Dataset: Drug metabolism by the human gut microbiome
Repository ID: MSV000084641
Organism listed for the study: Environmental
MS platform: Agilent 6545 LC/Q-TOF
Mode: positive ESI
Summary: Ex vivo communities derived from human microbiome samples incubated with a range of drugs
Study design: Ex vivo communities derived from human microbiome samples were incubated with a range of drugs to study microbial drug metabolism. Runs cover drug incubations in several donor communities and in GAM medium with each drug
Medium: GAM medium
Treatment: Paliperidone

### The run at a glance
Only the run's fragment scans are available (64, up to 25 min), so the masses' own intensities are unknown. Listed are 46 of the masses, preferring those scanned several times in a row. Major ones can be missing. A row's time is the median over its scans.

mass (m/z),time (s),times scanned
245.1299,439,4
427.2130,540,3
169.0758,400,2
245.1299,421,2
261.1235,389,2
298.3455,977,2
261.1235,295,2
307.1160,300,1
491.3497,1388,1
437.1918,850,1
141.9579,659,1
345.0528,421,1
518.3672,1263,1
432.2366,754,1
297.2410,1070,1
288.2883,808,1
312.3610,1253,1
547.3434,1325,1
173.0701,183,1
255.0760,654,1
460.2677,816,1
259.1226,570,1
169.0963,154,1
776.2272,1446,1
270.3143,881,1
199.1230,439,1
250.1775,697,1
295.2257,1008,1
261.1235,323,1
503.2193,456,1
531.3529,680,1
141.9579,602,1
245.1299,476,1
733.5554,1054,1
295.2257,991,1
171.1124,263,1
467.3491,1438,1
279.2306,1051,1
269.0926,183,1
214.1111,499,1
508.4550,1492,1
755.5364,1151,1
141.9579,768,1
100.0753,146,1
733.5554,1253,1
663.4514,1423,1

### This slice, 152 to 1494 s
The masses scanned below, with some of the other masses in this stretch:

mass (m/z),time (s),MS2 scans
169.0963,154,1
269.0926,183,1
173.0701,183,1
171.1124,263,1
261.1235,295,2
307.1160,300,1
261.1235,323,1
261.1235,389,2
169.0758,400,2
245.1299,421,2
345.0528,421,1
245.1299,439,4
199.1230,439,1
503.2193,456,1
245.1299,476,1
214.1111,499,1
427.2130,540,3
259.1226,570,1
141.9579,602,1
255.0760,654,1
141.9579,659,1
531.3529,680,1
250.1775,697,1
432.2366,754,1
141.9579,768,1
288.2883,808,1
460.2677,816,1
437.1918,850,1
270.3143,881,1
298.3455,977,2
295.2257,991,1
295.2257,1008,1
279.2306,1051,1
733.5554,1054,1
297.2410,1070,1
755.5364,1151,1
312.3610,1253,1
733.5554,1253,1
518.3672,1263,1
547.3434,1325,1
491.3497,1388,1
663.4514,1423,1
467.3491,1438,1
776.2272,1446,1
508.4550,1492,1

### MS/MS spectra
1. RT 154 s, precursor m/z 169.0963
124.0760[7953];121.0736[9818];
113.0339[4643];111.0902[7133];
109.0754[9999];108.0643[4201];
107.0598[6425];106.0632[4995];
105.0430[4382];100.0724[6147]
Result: Ion C8H13N2O2+, likely [M+H]+ of C8H12N2O2; structure open. (p = 0.84).
Peak formulas, by exact mass: m/z 105.0430 C6H5N2+ | m/z 107.0598 C6H7N2+ (loss of C2H6O2) | m/z 109.0754 C6H9N2+ (loss of C2H4O2) | m/z 111.0902 C6H11N2+ (loss of C2H2O2) | m/z 113.0339 C4H5N2O2+ (loss of C4H8) | m/z 124.0760 C7H10NO+ (loss of CH3NO)

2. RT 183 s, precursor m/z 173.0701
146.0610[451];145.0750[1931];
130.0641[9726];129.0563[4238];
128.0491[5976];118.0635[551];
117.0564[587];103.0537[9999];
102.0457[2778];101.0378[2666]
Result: Tentatively quinoline-4-carboxamide, NC(=O)c1ccnc2ccccc12 (C10H8N2O, [M+H]+). (p = 0.53). Class: Quinolines and derivatives.
Peak formulas, by exact mass: m/z 101.0378 C8H5+ (loss of C2H4N2O) | m/z 103.0537 C8H7+ (loss of C2H2N2O) | m/z 118.0635 C8H8N+ (loss of C2HNO) | m/z 128.0491 C9H6N+ (loss of CH3NO) | m/z 130.0641 C9H8N+ (loss of HNCO) | m/z 145.0750 C9H9N2+ (loss of CO)
Chance of each structure for C10H8N2O [M+H]+: quinoline-4-carboxamide, NC(=O)c1ccnc2ccccc12: 0.53 | not listed: 0.47

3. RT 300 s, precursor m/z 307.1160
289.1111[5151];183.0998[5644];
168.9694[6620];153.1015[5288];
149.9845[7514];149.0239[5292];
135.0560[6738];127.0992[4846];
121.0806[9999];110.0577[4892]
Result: Best ion formula, uncertain: C15H16N4NaO2+. This ion alone may not settle the call. Some main peaks are unassigned, so the spectrum may be mixed.

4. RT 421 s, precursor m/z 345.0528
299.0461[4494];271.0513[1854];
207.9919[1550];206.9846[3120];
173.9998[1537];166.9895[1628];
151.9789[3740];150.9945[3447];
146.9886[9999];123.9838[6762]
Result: Neutral losses: CH2O2 to 299.0461, C2H2O3 to 271.0513. Ranked ion formulas (unconfirmed): C16H13N2O5S+ 0.44. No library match.

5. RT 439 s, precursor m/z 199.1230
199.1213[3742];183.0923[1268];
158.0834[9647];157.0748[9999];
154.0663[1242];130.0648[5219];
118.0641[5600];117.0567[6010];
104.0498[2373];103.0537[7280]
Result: Best ion formula, uncertain: C13H15N2+. This spectrum alone may not be enough to confirm it. (p = 0.61).
Peak formulas, by exact mass: m/z 103.0537 C8H7+ (loss of C5H8N2) | m/z 104.0498 C7H6N+ (loss of C6H9N) | m/z 118.0641 C8H8N+ (loss of C5H7N) | m/z 130.0648 C9H8N+ (loss of C4H7N) | m/z 157.0748 C10H9N2+ (loss of C3H6) | m/z 183.0923 C12H11N2+ (loss of CH4) | m/z 199.1213 C13H15N2+ precursor

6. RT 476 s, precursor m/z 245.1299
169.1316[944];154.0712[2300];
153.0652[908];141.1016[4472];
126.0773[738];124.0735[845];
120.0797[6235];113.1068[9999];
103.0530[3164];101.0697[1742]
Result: [M+H]+ of C14H16N2O2; a weak lead is cyclo(L-Phe-D-Pro), O=C1NC(Cc2ccccc2)C(=O)N2CCCC12 or something close to it. (p = 0.65).
Peak formulas, by exact mass: m/z 101.0697 C4H9N2O+ | m/z 103.0530 C8H7+ | m/z 113.1068 C6H13N2+ | m/z 120.0797 C8H10N+ | m/z 141.1016 C7H13N2O+ | m/z 153.0652 C7H9N2O2+ (loss of C7H8)

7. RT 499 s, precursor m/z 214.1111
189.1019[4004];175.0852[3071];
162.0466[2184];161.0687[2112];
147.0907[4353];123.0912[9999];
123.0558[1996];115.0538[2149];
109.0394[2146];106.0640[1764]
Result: Fragments with one fitting formula: 123.0912 C7H11N2+. Formula: undetermined. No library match.

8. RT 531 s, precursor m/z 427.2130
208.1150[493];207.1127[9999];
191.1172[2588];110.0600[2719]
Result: Likely Paliperidone, Cc1nc2n(c(=O)c1CCN1CCC(c3noc4cc(F)ccc34)CC1)CCCC2O (C23H27FN4O3, [M+H]+). (p = 0.75). Class: Pyridopyrimidines.
Chance of each structure for C23H27FN4O3 [M+H]+: Paliperidone, Cc1nc2n(c(=O)c1CCN1CCC(c3noc4cc(F)ccc34)CC1)CCCC2O: 0.75 | 7-Hydroxyrisperidone, Cc1nc2n(c(=O)c1CCN1CCC(c3noc4cc(F)ccc34)CC1)CC(O)CC2: 0.11 | Cc1c(CCN2CCC(c3noc4cc(F)ccc34)CC2)c(=O)n2c([n+]1[O-])CCCC2: 0.04 | not listed: 0.10

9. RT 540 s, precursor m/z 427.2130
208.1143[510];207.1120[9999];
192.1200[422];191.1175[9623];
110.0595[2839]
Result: Likely Paliperidone, Cc1nc2n(c(=O)c1CCN1CCC(c3noc4cc(F)ccc34)CC1)CCCC2O (C23H27FN4O3, [M+H]+). (p = 0.75). Class: Pyridopyrimidines.
Chance of each structure for C23H27FN4O3 [M+H]+: Paliperidone, Cc1nc2n(c(=O)c1CCN1CCC(c3noc4cc(F)ccc34)CC1)CCCC2O: 0.75 | 7-Hydroxyrisperidone, Cc1nc2n(c(=O)c1CCN1CCC(c3noc4cc(F)ccc34)CC1)CC(O)CC2: 0.11 | Cc1c(CCN2CCC(c3noc4cc(F)ccc34)CC2)c(=O)n2c([n+]1[O-])CCCC2: 0.04 | not listed: 0.10

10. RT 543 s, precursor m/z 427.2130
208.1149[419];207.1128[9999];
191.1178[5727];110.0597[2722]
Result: Likely Paliperidone, Cc1nc2n(c(=O)c1CCN1CCC(c3noc4cc(F)ccc34)CC1)CCCC2O (C23H27FN4O3, [M+H]+). (p = 0.75). Class: Pyridopyrimidines.
Chance of each structure for C23H27FN4O3 [M+H]+: Paliperidone, Cc1nc2n(c(=O)c1CCN1CCC(c3noc4cc(F)ccc34)CC1)CCCC2O: 0.75 | 7-Hydroxyrisperidone, Cc1nc2n(c(=O)c1CCN1CCC(c3noc4cc(F)ccc34)CC1)CC(O)CC2: 0.11 | Cc1c(CCN2CCC(c3noc4cc(F)ccc34)CC2)c(=O)n2c([n+]1[O-])CCCC2: 0.04 | not listed: 0.10

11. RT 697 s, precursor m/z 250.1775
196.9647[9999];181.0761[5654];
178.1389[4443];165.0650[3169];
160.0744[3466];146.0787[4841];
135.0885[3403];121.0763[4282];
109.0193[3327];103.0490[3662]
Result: Formula: undetermined. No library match.

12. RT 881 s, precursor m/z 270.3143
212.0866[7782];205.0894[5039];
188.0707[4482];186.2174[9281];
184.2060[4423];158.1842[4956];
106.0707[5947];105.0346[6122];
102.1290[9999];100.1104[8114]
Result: Best ion formula, uncertain: C18H40N+. Some main peaks are unassigned, so the spectrum may be mixed.

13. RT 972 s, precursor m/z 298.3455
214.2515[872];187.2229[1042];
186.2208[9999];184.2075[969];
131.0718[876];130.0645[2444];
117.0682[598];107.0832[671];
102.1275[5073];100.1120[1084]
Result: Best ion formula, uncertain: C20H44N+. (p = 0.80). Class: Organonitrogen compounds.
Peak formulas, by exact mass: m/z 100.1120 C6H14N+ | m/z 102.1275 C6H16N+ | m/z 186.2208 C12H28N+ | m/z 214.2515 C14H32N+ (loss of C6H12)

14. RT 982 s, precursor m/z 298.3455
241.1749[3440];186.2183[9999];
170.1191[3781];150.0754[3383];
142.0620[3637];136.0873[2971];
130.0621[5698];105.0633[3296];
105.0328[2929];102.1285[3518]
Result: Best ion formula, uncertain: C20H44N+. A better scan would help confirm this. Some main peaks are unassigned, so the spectrum may be mixed.

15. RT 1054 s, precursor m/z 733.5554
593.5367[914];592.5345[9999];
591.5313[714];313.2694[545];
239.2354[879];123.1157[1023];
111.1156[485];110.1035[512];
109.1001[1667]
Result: Best ion formula, uncertain: C40H79NO8P+. (p = 0.81) Class: Glycerophospholipids. What was isolated is the M+1 isotope of that ion.

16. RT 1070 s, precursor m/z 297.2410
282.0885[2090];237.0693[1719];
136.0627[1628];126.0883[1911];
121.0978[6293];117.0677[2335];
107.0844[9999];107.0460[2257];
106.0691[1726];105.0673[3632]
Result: Best ion formula, uncertain: C18H33O3+. Some main peaks are unassigned, so the spectrum may be mixed.

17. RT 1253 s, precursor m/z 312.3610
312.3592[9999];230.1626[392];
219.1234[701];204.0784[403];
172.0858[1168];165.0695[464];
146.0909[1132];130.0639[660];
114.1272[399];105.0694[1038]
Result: Fragments with one fitting formula: 114.1272 C7H16N+, 105.0694 C8H9+. Formula: undetermined. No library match.

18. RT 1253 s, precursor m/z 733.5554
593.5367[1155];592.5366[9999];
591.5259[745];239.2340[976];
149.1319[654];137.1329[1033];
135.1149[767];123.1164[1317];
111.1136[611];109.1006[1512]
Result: Neutral losses: C2H8NO4P to 592.5366. Fragments with one fitting formula: 149.1319 C11H17+, 137.1329 C10H17+, 123.1164 C9H15+, 109.1006 C8H13+. Formula: undetermined. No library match.

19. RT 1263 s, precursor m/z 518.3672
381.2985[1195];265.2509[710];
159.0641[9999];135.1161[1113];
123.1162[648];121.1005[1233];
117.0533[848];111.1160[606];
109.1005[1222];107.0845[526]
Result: Ion C27H52NO8+, likely [M+NH4]+ of C27H48O8; structure open. (p = 1.00).
Peak formulas, by exact mass: m/z 107.0845 C8H11+ | m/z 109.1005 C8H13+ | m/z 111.1160 C8H15+ | m/z 117.0533 C5H9O3+ | m/z 121.1005 C9H13+ | m/z 123.1162 C9H15+ | m/z 135.1161 C10H15+ | m/z 159.0641 C7H11O4+ | m/z 265.2509 C18H33O+ | m/z 381.2985 C23H41O4+
Chance of each structure for C27H48O8 [M+NH4]+: 2,3-diacetyloxypropyl 12-acetyloxyoctadecanoate, CCCCCCC(CCCCCCCCCCC(=O)OCC(COC(C)=O)OC(C)=O)OC(C)=O: 0.23 | CCCCCCCC(CCCCCCCCCC(=O)OCC(COC(C)=O)OC(C)=O)OC(C)=O: 0.08 | 2,3-diacetyloxypropyl 10-acetyloxyoctadecanoate, CCCCCCCCC(CCCCCCCCC(=O)OCC(COC(C)=O)OC(C)=O)OC(C)=O: 0.08 | 2,3-diacetyloxypropyl 9-acetyloxyoctadecanoate, CCCCCCCCCC(CCCCCCCC(=O)OCC(COC(C)=O)OC(C)=O)OC(C)=O: 0.07 | 1,3-diacetyloxypropan-2-yl 12-acetyloxyoctadecanoate, CCCCCCC(CCCCCCCCCCC(=O)OC(COC(C)=O)COC(C)=O)OC(C)=O: 0.05 | not listed: 0.49

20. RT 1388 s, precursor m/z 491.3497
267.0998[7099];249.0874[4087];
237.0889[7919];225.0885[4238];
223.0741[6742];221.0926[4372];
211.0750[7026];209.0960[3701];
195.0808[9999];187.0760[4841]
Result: Ranked ion formulas (unconfirmed): C26H52O6P+ 0.48. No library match.

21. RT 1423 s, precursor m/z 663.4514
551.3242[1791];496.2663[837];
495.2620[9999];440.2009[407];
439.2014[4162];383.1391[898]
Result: Ranked ion formulas (unconfirmed): C35H69O7P2+ 0.20. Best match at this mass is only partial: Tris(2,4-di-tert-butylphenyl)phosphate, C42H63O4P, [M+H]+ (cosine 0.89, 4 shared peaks).

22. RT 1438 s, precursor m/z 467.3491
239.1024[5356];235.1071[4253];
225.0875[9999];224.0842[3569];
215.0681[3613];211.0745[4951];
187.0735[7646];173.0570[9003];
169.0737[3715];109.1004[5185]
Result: Ranked ion formulas (unconfirmed): C29H48NaO3+ 0.13. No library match.

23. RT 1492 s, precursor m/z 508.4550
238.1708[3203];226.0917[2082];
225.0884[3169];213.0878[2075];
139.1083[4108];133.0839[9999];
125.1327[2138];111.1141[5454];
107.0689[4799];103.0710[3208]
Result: Fragments with one fitting formula: 125.1327 C9H17+, 107.0689 C4H11O3+. Formula: undetermined. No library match.

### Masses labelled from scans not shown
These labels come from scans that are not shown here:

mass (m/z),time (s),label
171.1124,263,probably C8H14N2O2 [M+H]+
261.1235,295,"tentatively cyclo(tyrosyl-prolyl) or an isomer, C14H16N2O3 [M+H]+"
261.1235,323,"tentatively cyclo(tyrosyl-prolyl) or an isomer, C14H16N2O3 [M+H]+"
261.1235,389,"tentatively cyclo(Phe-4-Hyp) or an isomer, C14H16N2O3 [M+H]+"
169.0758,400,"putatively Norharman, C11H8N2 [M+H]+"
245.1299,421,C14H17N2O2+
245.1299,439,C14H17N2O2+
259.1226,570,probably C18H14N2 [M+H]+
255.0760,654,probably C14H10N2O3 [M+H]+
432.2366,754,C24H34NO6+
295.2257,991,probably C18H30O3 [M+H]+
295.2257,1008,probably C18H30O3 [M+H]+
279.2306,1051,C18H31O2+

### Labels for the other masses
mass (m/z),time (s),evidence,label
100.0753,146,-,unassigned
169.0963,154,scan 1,probably C8H12N2O2 [M+H]+
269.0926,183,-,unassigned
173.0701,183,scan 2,"tentatively quinoline-4-carboxamide, C10H8N2O [M+H]+"
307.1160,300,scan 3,tentatively C15H16N4NaO2+ (the spectrum may be mixed)
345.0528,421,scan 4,unassigned
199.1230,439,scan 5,tentatively C13H15N2+
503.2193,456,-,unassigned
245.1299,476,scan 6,"tentatively cyclo(L-Phe-D-Pro) or an isomer, C14H16N2O2 [M+H]+"
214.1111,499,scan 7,unassigned
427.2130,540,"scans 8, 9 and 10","likely Paliperidone, C23H27FN4O3 [M+H]+"
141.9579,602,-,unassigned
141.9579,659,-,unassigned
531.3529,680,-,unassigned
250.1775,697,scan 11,unassigned
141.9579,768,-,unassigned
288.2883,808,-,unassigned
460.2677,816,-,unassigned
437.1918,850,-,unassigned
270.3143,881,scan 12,tentatively C18H40N+ (the spectrum may be mixed)
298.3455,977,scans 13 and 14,tentatively C20H44N+
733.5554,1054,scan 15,perhaps an isotope peak of C40H79NO8P+
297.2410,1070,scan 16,tentatively C18H33O3+ (the spectrum may be mixed)
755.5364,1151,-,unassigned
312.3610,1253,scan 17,unassigned
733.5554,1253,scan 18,unassigned
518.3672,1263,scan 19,probably C27H48O8 [M+NH4]+
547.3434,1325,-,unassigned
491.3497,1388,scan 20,unassigned
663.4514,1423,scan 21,unassigned
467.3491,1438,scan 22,unassigned
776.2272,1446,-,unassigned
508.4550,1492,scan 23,unassigned